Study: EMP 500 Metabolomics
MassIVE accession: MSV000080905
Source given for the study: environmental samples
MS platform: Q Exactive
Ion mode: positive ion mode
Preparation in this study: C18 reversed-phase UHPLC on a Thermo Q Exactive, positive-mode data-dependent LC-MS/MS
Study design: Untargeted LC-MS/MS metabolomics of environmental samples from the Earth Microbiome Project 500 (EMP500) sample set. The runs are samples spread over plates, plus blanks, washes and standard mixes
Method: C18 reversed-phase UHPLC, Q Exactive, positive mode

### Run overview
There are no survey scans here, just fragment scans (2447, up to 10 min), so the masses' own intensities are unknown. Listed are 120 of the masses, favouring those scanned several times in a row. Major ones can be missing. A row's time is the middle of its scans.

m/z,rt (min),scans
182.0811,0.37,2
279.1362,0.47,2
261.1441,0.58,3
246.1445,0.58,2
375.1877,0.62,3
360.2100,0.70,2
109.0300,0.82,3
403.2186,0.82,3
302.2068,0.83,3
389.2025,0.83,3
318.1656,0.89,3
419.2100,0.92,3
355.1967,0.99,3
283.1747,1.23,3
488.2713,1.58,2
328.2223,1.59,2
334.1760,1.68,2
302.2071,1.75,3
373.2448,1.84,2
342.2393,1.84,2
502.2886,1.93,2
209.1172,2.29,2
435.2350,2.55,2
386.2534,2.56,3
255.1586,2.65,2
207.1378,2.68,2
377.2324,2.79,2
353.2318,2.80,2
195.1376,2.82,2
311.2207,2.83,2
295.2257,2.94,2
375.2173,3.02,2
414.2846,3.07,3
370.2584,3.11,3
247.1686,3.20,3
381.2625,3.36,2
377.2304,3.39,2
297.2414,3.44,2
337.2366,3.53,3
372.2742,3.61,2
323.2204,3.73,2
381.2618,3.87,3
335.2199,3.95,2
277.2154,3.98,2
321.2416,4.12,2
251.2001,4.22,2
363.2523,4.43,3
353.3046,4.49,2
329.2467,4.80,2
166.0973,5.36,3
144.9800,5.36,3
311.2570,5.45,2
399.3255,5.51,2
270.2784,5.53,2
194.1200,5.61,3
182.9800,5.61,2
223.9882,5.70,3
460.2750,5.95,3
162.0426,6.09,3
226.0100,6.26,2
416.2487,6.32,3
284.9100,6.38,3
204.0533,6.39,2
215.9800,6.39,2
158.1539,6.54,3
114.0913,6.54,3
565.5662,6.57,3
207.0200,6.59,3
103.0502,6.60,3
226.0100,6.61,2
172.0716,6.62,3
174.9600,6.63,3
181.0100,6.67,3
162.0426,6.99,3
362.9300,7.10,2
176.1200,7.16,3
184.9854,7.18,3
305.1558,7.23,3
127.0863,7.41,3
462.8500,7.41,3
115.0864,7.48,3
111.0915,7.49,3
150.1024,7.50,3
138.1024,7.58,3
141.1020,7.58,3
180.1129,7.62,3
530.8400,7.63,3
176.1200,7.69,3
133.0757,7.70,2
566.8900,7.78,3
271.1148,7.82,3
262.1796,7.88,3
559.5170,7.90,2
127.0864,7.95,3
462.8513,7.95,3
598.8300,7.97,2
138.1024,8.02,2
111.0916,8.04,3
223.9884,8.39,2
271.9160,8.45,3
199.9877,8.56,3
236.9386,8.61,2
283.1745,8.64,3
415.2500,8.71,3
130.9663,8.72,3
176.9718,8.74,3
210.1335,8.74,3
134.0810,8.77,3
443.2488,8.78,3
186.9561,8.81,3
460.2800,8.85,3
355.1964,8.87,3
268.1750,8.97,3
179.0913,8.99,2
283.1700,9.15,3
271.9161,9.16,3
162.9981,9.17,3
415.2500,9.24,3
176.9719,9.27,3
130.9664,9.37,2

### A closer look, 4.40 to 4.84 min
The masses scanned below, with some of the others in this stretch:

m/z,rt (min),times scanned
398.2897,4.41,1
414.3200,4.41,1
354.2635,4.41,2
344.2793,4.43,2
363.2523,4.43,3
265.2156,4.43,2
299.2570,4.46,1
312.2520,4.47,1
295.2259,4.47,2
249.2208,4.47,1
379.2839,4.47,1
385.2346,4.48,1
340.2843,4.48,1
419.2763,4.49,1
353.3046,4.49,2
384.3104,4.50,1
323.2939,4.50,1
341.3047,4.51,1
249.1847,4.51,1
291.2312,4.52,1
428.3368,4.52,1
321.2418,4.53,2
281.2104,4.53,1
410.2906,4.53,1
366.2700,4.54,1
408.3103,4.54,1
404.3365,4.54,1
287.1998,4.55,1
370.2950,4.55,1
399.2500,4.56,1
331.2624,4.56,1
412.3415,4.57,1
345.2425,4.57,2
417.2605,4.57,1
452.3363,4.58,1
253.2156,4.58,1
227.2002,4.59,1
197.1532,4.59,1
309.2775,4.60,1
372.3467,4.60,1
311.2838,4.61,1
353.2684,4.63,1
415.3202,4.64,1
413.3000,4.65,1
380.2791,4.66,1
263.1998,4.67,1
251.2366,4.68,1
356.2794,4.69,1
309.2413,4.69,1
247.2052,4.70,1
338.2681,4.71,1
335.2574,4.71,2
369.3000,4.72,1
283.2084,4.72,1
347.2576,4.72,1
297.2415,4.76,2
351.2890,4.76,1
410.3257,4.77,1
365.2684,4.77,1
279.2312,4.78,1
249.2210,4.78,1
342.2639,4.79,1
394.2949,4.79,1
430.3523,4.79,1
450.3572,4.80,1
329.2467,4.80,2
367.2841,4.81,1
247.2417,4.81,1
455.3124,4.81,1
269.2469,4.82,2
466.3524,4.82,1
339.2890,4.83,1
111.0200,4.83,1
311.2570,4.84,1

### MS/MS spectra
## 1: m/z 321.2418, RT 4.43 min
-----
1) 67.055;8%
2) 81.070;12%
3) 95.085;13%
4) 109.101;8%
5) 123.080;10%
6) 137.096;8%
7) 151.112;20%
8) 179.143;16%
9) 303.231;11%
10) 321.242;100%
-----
The ion is C20H33O3+. (p = 1.00).
Peak formulas, by exact mass:
  321.242 precursor
  303.231 C20H31O2+ (H2O lost)
  179.143 C12H19O+
  151.112 C10H15O+
  137.096 C9H13O+
  123.080 C8H11O+
  109.101 C8H13+
  95.085 C7H11+
  81.070 C6H9+
  67.055 C5H7+

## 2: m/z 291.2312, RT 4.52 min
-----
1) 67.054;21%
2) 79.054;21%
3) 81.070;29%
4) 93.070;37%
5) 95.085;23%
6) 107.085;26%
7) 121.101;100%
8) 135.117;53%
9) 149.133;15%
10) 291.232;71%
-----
The ion is C19H31O2+. (p = 1.00). Likely class: Fatty Acyls.
Peak formulas, by exact mass:
  291.232 precursor
  149.133 C11H17+
  135.117 C10H15+
  107.085 C8H11+
  95.085 C7H11+
  93.070 C7H9+
  81.070 C6H9+
  79.054 C6H7+
  67.054 C5H7+

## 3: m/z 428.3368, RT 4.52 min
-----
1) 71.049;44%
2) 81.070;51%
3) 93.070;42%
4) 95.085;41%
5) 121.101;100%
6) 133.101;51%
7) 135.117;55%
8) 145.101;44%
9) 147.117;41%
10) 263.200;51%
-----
Ion C24H46NO5+, likely [M+H]+ of C24H45NO5; structure open. This scan alone may not settle the call. (p = 0.82).
Peak formulas, by exact mass:
  147.117 C11H15+
  145.101 C11H13+
  135.117 C10H15+
  133.101 C10H13+
  95.085 C7H11+
  93.070 C7H9+
  81.070 C6H9+
  71.049 C4H7O+

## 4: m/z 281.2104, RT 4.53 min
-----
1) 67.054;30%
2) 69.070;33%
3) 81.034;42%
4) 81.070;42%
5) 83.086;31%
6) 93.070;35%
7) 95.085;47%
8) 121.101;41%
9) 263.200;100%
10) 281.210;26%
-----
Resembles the [M+H-2H2O]+ spectrum of FA 18:2;O3 (m/z 293.2111); the precursor differs by -C. 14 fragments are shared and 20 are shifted. That gives C17H29O3+. The scaffold is a hypothesis.
Peak formulas, by exact mass:
  281.210 precursor
  263.200 C17H27O2+ (H2O lost)
  95.085 C7H11+
  93.070 C7H9+
  83.086 C6H11+
  81.070 C6H9+
  69.070 C5H9+
  67.054 C5H7+

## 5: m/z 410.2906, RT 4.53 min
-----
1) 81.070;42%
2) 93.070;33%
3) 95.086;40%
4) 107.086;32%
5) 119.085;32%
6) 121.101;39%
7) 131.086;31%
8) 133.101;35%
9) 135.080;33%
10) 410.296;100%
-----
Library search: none. Ranked ion formulas (unconfirmed): C23H40NO5+ 0.60. Under C23H40NO5+: fragment formulas: 135.080 C9H11O+, 133.101 C10H13+, 131.086 C10H11+, 119.085 C9H11+, 107.086 C8H11+, 95.086 C7H11+, 93.070 C7H9+, 81.070 C6H9+.

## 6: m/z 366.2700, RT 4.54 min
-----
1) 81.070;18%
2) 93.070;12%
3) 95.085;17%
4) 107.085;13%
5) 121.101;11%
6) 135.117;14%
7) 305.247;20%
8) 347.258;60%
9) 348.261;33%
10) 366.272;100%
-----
Ion formula probably C22H37O4+. What was isolated is the M+1 isotope of that ion. (p = 0.63)

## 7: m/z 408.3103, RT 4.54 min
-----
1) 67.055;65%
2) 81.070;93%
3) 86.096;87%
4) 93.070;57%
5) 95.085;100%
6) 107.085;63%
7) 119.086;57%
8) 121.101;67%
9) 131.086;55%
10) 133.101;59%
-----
The ion is C24H42NO4+. (p = 1.00).
Peak formulas, by exact mass:
  133.101 C10H13+
  131.086 C10H11+
  119.086 C9H11+
  107.085 C8H11+
  95.085 C7H11+
  93.070 C7H9+
  81.070 C6H9+
  67.055 C5H7+

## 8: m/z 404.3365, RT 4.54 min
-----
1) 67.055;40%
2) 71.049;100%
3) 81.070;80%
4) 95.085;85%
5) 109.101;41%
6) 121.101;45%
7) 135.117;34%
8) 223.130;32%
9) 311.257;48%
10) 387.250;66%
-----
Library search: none. Ranked ion formulas (unconfirmed): C22H46NO5+ 0.51. If right, neutral C22H42O5, [M+NH4]+. Under C22H46NO5+: fragments: 311.257 C19H35O3+, 135.117 C10H15+, 109.101 C8H13+, 95.085 C7H11+, 81.070 C6H9+, 71.049 C4H7O+, 67.055 C5H7+.

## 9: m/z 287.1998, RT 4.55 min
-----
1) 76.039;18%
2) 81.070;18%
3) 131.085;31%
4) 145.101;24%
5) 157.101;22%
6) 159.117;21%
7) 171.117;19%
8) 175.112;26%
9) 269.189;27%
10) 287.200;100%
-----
The ion is C19H27O2+. (p = 0.99).
Peak formulas, by exact mass:
  287.200 precursor
  269.189 C19H25O+ (H2O lost)
  175.112 C12H15O+
  171.117 C13H15+
  159.117 C12H15+
  157.101 C12H13+
  145.101 C11H13+
  131.085 C10H11+
  81.070 C6H9+

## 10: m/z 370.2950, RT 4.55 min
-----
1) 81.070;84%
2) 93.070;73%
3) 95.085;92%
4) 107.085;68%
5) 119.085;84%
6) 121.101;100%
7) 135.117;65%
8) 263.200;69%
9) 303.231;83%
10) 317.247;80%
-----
Ion C21H40NO4+, likely [M+NH4]+ of C21H36O4; structure open. (p = 0.98).
Peak formulas, by exact mass:
  317.247 C21H33O2+ (2 H2O + NH3 lost)
  303.231 C20H31O2+
  135.117 C10H15+
  119.085 C9H11+
  107.085 C8H11+
  95.085 C7H11+
  93.070 C7H9+
  81.070 C6H9+
Ranked candidates for C21H36O4 [M+NH4]+:
  CCC(O)CCCC=CC1CCC(=O)C1CCCCCCC(=O)OC 0.07
  COC(=O)CCCC=CCC1C(O)CCC1C=CCCCCCCO 0.03
  none of these 0.90

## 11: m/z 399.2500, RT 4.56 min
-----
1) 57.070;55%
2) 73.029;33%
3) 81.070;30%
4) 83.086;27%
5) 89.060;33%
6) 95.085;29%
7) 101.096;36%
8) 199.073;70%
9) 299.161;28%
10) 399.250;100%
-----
Tentatively Tri(butoxyethyl)phosphate, CCCCOCCOP(=O)(OCCOCCCC)OCCOCCCC (C18H39O7P, [M+H]+). This scan alone may not settle the call. (p = 0.64).
Peak formulas, by exact mass:
  399.250 precursor
  299.161 C12H28O6P+
  199.073 C6H16O5P+
  101.096 C6H13O+
  95.085 C7H11+
  89.060 C4H9O2+
  83.086 C6H11+
  81.070 C6H9+
  73.029 C3H5O2+
  57.070 C4H9+
Ranked candidates for C18H39O7P [M+H]+:
  Tri(butoxyethyl)phosphate, CCCCOCCOP(=O)(OCCOCCCC)OCCOCCCC 0.64
  tris[2-(2-methylpropoxy)ethyl] phosphate, CC(C)COCCOP(=O)(OCCOCC(C)C)OCCOCC(C)C 0.03
  tris(2-butan-2-yloxyethyl) phosphate, CCC(C)OCCOP(=O)(OCCOC(C)CC)OCCOC(C)CC 0.03
  none of these 0.30

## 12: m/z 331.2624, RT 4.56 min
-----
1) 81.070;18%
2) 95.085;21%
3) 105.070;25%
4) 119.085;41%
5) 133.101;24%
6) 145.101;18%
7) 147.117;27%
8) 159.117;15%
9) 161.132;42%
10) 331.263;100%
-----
The ion is C22H35O2+. (p = 1.00).
Peak formulas, by exact mass:
  331.263 precursor
  161.132 C12H17+
  159.117 C12H15+
  147.117 C11H15+
  145.101 C11H13+
  133.101 C10H13+
  119.085 C9H11+
  105.070 C8H9+
  95.085 C7H11+
  81.070 C6H9+

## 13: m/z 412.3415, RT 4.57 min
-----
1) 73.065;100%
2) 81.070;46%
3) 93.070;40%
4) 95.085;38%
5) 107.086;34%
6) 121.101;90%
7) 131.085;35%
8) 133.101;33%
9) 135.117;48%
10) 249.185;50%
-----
The ion is C24H46NO4+. (p = 0.97). Likely class: Carboxylic acids and derivatives. This scan alone may not settle the call.
Peak formulas, by exact mass:
  135.117 C10H15+
  133.101 C10H13+
  131.085 C10H11+
  107.086 C8H11+
  95.085 C7H11+
  93.070 C7H9+
  81.070 C6H9+
  73.065 C4H9O+

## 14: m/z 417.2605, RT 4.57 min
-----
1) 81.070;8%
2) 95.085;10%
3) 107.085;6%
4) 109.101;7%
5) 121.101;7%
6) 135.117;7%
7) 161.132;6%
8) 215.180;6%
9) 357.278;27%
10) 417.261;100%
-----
Ion formula probably C18H42O8P+. This ion alone may not settle the call. (p = 0.81).
Peak formulas, by exact mass:
  417.261 precursor
  215.180 C16H23+
  161.132 C12H17+
  135.117 C10H15+
  109.101 C8H13+
  107.085 C8H11+
  95.085 C7H11+
  81.070 C6H9+

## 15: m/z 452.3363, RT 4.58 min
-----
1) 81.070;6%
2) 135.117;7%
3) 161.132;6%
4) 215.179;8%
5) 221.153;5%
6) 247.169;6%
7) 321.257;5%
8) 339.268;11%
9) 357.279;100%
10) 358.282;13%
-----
Ion C26H46NO5+, likely [M+NH4]+ of C26H42O5; structure open. (p = 0.93).
Peak formulas, by exact mass:
  357.279 C24H37O2+
  339.268 C24H35O+
  321.257 C24H33+
  247.169 C16H23O2+
  221.153 C14H21O2+
  215.179 C16H23+
  161.132 C12H17+
  135.117 C10H15+
  81.070 C6H9+
Ranked candidates for C26H42O5 [M+NH4]+:
  CC(=O)OC1CC2CC(O)CCC2(C)C2CCC3(C)C(C(C)CCC(=O)O)CCC3C12 0.11
  CC(=O)OC1CCC2(C)C(CCC3C2CC(O)C2(C)C(C(C)CCC(=O)O)CCC32)C1 0.10
  CC(=O)OC1CCC2(C)C(C1)CC(O)C1C2CCC2(C)C(C(C)CCC(=O)O)CCC12 0.09
  CC(=O)OC1CC2C(CCC3CC(O)CCC32C)C2CCC(C(C)CCC(=O)O)C12C 0.05
  none of these 0.65

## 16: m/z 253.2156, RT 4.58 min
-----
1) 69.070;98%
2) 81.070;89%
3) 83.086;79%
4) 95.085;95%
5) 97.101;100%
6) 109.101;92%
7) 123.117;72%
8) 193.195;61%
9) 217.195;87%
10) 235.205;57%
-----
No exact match. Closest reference: FA 18:2 ([M+H]+ 281.2475), shifted by -28.0313 (-C2H4). 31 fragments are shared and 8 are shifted. Ion C16H29O2+, neutral C16H28O2. Reads as C2H4 fewer (chain two carbons shorter). Treat the relationship as a lead only.
Peak formulas, by exact mass:
  235.205 C16H27O+ (H2O lost)
  217.195 C16H25+ (2 H2O lost)
  193.195 C14H25+ (C2H4O2 lost)
  123.117 C9H15+
  109.101 C8H13+
  97.101 C7H13+
  95.085 C7H11+
  83.086 C6H11+
  81.070 C6H9+
  69.070 C5H9+

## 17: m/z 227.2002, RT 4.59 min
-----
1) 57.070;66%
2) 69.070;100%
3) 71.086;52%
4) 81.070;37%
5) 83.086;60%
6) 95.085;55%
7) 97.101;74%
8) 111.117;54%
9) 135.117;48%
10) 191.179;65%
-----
The ion is C14H27O2+. (p = 1.00).
Peak formulas, by exact mass:
  191.179 C14H23+ (2 H2O lost)
  111.117 C8H15+
  97.101 C7H13+
  95.085 C7H11+
  83.086 C6H11+
  81.070 C6H9+
  71.086 C5H11+
  69.070 C5H9+
  57.070 C4H9+

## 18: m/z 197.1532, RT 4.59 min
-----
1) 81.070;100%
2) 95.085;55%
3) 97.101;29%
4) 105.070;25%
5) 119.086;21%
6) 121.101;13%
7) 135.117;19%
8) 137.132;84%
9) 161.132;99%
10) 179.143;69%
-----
The ion is C12H21O2+. (p = 1.00).
Peak formulas, by exact mass:
  179.143 C12H19O+ (H2O lost)
  161.132 C12H17+ (2 H2O lost)
  137.132 C10H17+ (C2H4O2 lost)
  135.117 C10H15+ (C2H6O2 lost)
  119.086 C9H11+
  105.070 C8H9+
  97.101 C7H13+
  95.085 C7H11+
  81.070 C6H9+

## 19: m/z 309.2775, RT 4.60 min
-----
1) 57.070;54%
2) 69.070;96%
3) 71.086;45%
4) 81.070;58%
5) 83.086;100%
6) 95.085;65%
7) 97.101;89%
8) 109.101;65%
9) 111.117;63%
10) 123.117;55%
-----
The ion is C20H37O2+. (p = 1.00).
Peak formulas, by exact mass:
  123.117 C9H15+
  111.117 C8H15+
  109.101 C8H13+
  97.101 C7H13+
  95.085 C7H11+
  83.086 C6H11+
  81.070 C6H9+
  71.086 C5H11+
  69.070 C5H9+
  57.070 C4H9+

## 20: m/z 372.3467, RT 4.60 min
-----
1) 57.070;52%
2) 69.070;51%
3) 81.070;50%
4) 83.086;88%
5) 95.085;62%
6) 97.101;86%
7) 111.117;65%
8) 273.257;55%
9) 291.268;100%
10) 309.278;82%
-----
Ion C22H46NO3+, likely [M+NH4]+ of C22H42O3; structure open. (p = 0.85).
Peak formulas, by exact mass:
  309.278 C20H37O2+
  291.268 C20H35O+
  273.257 C20H33+
  111.117 C8H15+
  97.101 C7H13+
  95.085 C7H11+
  83.086 C6H11+
  81.070 C6H9+
  69.070 C5H9+
  57.070 C4H9+

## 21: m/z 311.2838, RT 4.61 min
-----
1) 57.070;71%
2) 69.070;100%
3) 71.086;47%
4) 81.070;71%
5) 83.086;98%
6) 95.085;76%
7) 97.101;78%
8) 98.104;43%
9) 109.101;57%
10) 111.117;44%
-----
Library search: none. Formula: undetermined. By mass alone: 111.117 C8H15+, 109.101 C8H13+, 97.101 C7H13+, 95.085 C7H11+, 83.086 C6H11+, 81.070 C6H9+, 71.086 C5H11+, 69.070 C5H9+, 57.070 C4H9+.

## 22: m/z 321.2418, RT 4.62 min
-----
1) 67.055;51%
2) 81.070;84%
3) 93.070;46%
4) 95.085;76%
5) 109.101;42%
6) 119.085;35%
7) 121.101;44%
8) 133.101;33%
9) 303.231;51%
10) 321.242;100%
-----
The ion is C20H33O3+. (p = 1.00).
Peak formulas, by exact mass:
  321.242 precursor
  303.231 C20H31O2+ (H2O lost)
  133.101 C10H13+
  119.085 C9H11+
  109.101 C8H13+
  95.085 C7H11+
  93.070 C7H9+
  81.070 C6H9+
  67.055 C5H7+

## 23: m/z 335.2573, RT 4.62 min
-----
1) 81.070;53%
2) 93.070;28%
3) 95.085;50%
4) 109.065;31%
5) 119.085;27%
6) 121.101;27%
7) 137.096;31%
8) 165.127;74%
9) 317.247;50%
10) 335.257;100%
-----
The ion is C21H35O3+. (p = 1.00).
Peak formulas, by exact mass:
  335.257 precursor
  317.247 C21H33O2+ (H2O lost)
  165.127 C11H17O+
  137.096 C9H13O+
  119.085 C9H11+
  109.065 C7H9O+
  95.085 C7H11+
  93.070 C7H9+
  81.070 C6H9+

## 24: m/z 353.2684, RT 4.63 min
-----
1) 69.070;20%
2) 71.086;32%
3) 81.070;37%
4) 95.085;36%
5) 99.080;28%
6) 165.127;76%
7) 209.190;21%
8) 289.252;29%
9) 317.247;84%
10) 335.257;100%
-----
Elutes with scan 10, and the two masses fit one molecule, C21H36O4, as [M+NH4]+ there and [M+H]+ here. So this ion is probably C21H37O4+.
Peak formulas, by exact mass:
  335.257 C21H35O3+ (H2O lost)
  317.247 C21H33O2+ (2 H2O lost)
  289.252 C20H33O+ (CH2O2 + H2O lost)
  165.127 C11H17O+
  99.080 C6H11O+
  95.085 C7H11+
  81.070 C6H9+
  71.086 C5H11+
  69.070 C5H9+

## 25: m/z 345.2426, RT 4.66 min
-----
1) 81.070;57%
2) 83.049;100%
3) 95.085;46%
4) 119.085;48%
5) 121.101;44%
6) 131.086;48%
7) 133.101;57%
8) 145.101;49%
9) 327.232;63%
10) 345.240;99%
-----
The ion is C22H33O3+. (p = 1.00).
Peak formulas, by exact mass:
  345.240 precursor
  327.232 C22H31O2+ (H2O lost)
  145.101 C11H13+
  133.101 C10H13+
  131.086 C10H11+
  119.085 C9H11+
  95.085 C7H11+
  83.049 C5H7O+
  81.070 C6H9+

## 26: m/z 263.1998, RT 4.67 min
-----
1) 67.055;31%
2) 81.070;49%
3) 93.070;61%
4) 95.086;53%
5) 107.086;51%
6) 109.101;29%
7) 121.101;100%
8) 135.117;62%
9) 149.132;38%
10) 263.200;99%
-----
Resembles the [M+H-H2O]+ spectrum of FA 18:3;O (m/z 277.2162); the precursor differs by -CH2. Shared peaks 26, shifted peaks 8. Ion formula C17H27O2+. The link is tentative.
Peak formulas, by exact mass:
  263.200 precursor
  149.132 C11H17+
  135.117 C10H15+
  109.101 C8H13+
  107.086 C8H11+
  95.086 C7H11+
  93.070 C7H9+
  81.070 C6H9+
  67.055 C5H7+

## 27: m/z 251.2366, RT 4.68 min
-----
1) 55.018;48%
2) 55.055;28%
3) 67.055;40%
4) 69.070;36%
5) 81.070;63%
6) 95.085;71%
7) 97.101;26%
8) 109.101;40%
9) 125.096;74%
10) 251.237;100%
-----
The ion is C17H31O+. (p = 1.00).
Peak formulas, by exact mass:
  251.237 precursor
  125.096 C8H13O+
  109.101 C8H13+
  97.101 C7H13+
  95.085 C7H11+
  81.070 C6H9+
  69.070 C5H9+
  67.055 C5H7+
  55.055 C4H7+
  55.018 C3H3O+

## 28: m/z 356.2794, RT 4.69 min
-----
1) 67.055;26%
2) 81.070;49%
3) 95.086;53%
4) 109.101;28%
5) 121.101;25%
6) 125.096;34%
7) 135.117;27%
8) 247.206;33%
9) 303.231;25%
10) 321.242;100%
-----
The ion is C20H38NO4+. (p = 1.00).
Peak formulas, by exact mass:
  321.242 C20H33O3+ (H2O + NH3 lost)
  303.231 C20H31O2+ (2 H2O + NH3 lost)
  247.206 C17H27O+
  135.117 C10H15+
  125.096 C8H13O+
  109.101 C8H13+
  95.086 C7H11+
  81.070 C6H9+
  67.055 C5H7+

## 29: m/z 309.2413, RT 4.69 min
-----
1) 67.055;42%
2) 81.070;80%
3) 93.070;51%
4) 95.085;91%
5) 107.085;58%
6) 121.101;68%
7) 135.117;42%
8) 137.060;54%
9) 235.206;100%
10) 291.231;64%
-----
The ion is C19H33O3+. (p = 1.00).
Peak formulas, by exact mass:
  291.231 C19H31O2+ (H2O lost)
  235.206 C16H27O+ (C3H6O2 lost)
  137.060 C8H9O2+
  135.117 C10H15+
  107.085 C8H11+
  95.085 C7H11+
  93.070 C7H9+
  81.070 C6H9+
  67.055 C5H7+

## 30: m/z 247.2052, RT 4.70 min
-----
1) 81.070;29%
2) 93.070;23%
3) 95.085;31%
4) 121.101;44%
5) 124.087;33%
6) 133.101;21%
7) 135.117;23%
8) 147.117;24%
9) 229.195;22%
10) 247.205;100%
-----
The ion is C17H27O+. (p = 1.00). Likely class: Fatty Acyls.
Peak formulas, by exact mass:
  247.205 precursor
  229.195 C17H25+ (H2O lost)
  147.117 C11H15+
  135.117 C10H15+
  133.101 C10H13+
  95.085 C7H11+
  93.070 C7H9+
  81.070 C6H9+

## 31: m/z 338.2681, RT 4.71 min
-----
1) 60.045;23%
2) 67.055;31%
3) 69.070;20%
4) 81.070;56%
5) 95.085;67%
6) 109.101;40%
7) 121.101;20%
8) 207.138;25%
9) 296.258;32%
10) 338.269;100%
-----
The ion is C20H36NO3+. (p = 1.00).
Peak formulas, by exact mass:
  338.269 precursor
  296.258 C18H34NO2+ (C2H2O lost)
  207.138 C13H19O2+
  109.101 C8H13+
  95.085 C7H11+
  81.070 C6H9+
  69.070 C5H9+
  67.055 C5H7+
  60.045 C2H6NO+

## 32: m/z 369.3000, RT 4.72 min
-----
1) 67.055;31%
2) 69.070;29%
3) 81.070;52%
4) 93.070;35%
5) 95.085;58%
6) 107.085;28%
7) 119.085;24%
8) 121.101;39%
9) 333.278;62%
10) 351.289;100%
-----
The ion is C22H41O4+. (p = 0.99).
Peak formulas, by exact mass:
  351.289 C22H39O3+ (H2O lost)
  333.278 C22H37O2+ (2 H2O lost)
  119.085 C9H11+
  107.085 C8H11+
  95.085 C7H11+
  93.070 C7H9+
  81.070 C6H9+
  69.070 C5H9+
  67.055 C5H7+

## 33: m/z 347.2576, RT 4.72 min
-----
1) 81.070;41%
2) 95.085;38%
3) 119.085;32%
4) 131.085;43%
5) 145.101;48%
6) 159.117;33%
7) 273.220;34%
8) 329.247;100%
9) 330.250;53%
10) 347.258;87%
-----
The ion is C22H35O3+. (p = 1.00).
Peak formulas, by exact mass:
  347.258 precursor
  329.247 C22H33O2+ (H2O lost)
  273.220 C19H29O+ (C3H6O2 lost)
  159.117 C12H15+
  145.101 C11H13+
  131.085 C10H11+
  119.085 C9H11+
  95.085 C7H11+
  81.070 C6H9+

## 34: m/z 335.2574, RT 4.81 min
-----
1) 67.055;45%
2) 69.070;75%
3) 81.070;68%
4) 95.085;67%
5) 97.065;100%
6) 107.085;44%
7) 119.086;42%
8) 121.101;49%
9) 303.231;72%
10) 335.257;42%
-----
The ion is C21H35O3+. (p = 1.00).
Peak formulas, by exact mass:
  335.257 precursor
  303.231 C20H31O2+ (CH4O lost)
  119.086 C9H11+
  107.085 C8H11+
  97.065 C6H9O+
  95.085 C7H11+
  81.070 C6H9+
  69.070 C5H9+
  67.055 C5H7+

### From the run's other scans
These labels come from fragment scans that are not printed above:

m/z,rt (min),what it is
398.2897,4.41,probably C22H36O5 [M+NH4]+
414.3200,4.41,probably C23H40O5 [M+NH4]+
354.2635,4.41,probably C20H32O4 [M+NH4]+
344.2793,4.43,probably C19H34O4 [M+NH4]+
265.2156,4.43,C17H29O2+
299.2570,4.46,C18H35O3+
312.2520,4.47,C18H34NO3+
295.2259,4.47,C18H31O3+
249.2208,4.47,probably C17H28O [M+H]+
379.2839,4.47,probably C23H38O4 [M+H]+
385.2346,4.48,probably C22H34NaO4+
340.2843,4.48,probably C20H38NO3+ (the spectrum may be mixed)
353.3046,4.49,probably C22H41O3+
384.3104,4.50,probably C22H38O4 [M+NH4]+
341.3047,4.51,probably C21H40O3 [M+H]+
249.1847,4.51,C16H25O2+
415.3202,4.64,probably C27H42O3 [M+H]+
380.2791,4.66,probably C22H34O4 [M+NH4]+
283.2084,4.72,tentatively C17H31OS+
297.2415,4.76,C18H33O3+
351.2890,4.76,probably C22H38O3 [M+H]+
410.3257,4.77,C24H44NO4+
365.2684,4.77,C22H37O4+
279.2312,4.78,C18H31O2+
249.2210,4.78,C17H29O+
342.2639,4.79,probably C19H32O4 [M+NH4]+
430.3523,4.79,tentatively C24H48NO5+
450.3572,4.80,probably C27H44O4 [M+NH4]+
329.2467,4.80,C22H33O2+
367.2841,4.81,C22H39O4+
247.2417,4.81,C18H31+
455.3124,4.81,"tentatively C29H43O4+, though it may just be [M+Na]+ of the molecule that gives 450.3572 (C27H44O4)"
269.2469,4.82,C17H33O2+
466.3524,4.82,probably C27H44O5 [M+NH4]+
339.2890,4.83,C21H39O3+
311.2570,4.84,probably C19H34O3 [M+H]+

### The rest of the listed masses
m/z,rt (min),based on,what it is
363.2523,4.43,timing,probably [M+H-H2O]+ of the molecule that gives 398.2897 (C22H36O5)
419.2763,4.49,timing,probably [M+Na]+ of the molecule that gives 414.3200 (C23H40O5)
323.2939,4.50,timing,probably [M+H-H2O]+ of the molecule that gives 341.3047 (C21H40O3)
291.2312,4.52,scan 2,C19H31O2+
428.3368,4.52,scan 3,probably C24H45NO5 [M+H]+
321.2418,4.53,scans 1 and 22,C20H33O3+
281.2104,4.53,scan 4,C17H29O3+
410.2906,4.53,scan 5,not assigned
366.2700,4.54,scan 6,perhaps an isotope peak of C22H37O4+
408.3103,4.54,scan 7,C24H42NO4+
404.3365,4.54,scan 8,not assigned
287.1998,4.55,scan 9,C19H27O2+
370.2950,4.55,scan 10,probably C21H36O4 [M+NH4]+
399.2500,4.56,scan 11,"tentatively Tri(butoxyethyl)phosphate, C18H39O7P [M+H]+, usually a lab contaminant"
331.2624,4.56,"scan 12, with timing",probably [M+H-2H2O]+ of the molecule that gives 384.3104 (C22H38O4)
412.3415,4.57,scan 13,probably C24H46NO4+
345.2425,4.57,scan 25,C22H33O3+
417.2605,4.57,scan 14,tentatively C18H42O8P+
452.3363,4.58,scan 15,probably C26H42O5 [M+NH4]+
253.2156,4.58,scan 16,probably C16H28O2 [M+H]+
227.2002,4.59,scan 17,C14H27O2+
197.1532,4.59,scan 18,C12H21O2+
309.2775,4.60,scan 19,C20H37O2+
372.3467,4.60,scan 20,probably C22H42O3 [M+NH4]+
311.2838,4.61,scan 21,not assigned
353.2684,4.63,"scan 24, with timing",probably [M+H]+ of the molecule that gives 370.2950 (C21H36O4)
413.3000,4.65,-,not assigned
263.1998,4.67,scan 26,C17H27O2+
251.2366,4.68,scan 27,C17H31O+
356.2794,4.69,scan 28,C20H38NO4+
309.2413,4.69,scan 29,C19H33O3+
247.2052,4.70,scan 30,C17H27O+
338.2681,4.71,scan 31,C20H36NO3+
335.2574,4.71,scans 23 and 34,C21H35O3+
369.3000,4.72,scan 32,C22H41O4+
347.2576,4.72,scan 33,C22H35O3+
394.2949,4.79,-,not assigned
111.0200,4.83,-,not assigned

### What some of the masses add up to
- At 4.41 min, 2 masses probably come from one molecule, C22H36O5: 398.2897 [M+NH4]+ and 363.2523 [M+H-H2O]+.
- At 4.41 min, 2 masses probably come from one molecule, C23H40O5: 414.3200 [M+NH4]+ and 419.2763 [M+Na]+.
- At 4.50 min, 2 masses probably come from one molecule, C22H38O4: 384.3104 [M+NH4]+ and 331.2624 [M+H-2H2O]+.
- At 4.51 min, 2 masses probably come from one molecule, C21H40O3: 341.3047 [M+H]+ and 323.2939 [M+H-H2O]+.
- At 4.55 min, 2 masses probably come from one molecule, C21H36O4: 370.2950 [M+NH4]+ and 353.2684 [M+H]+.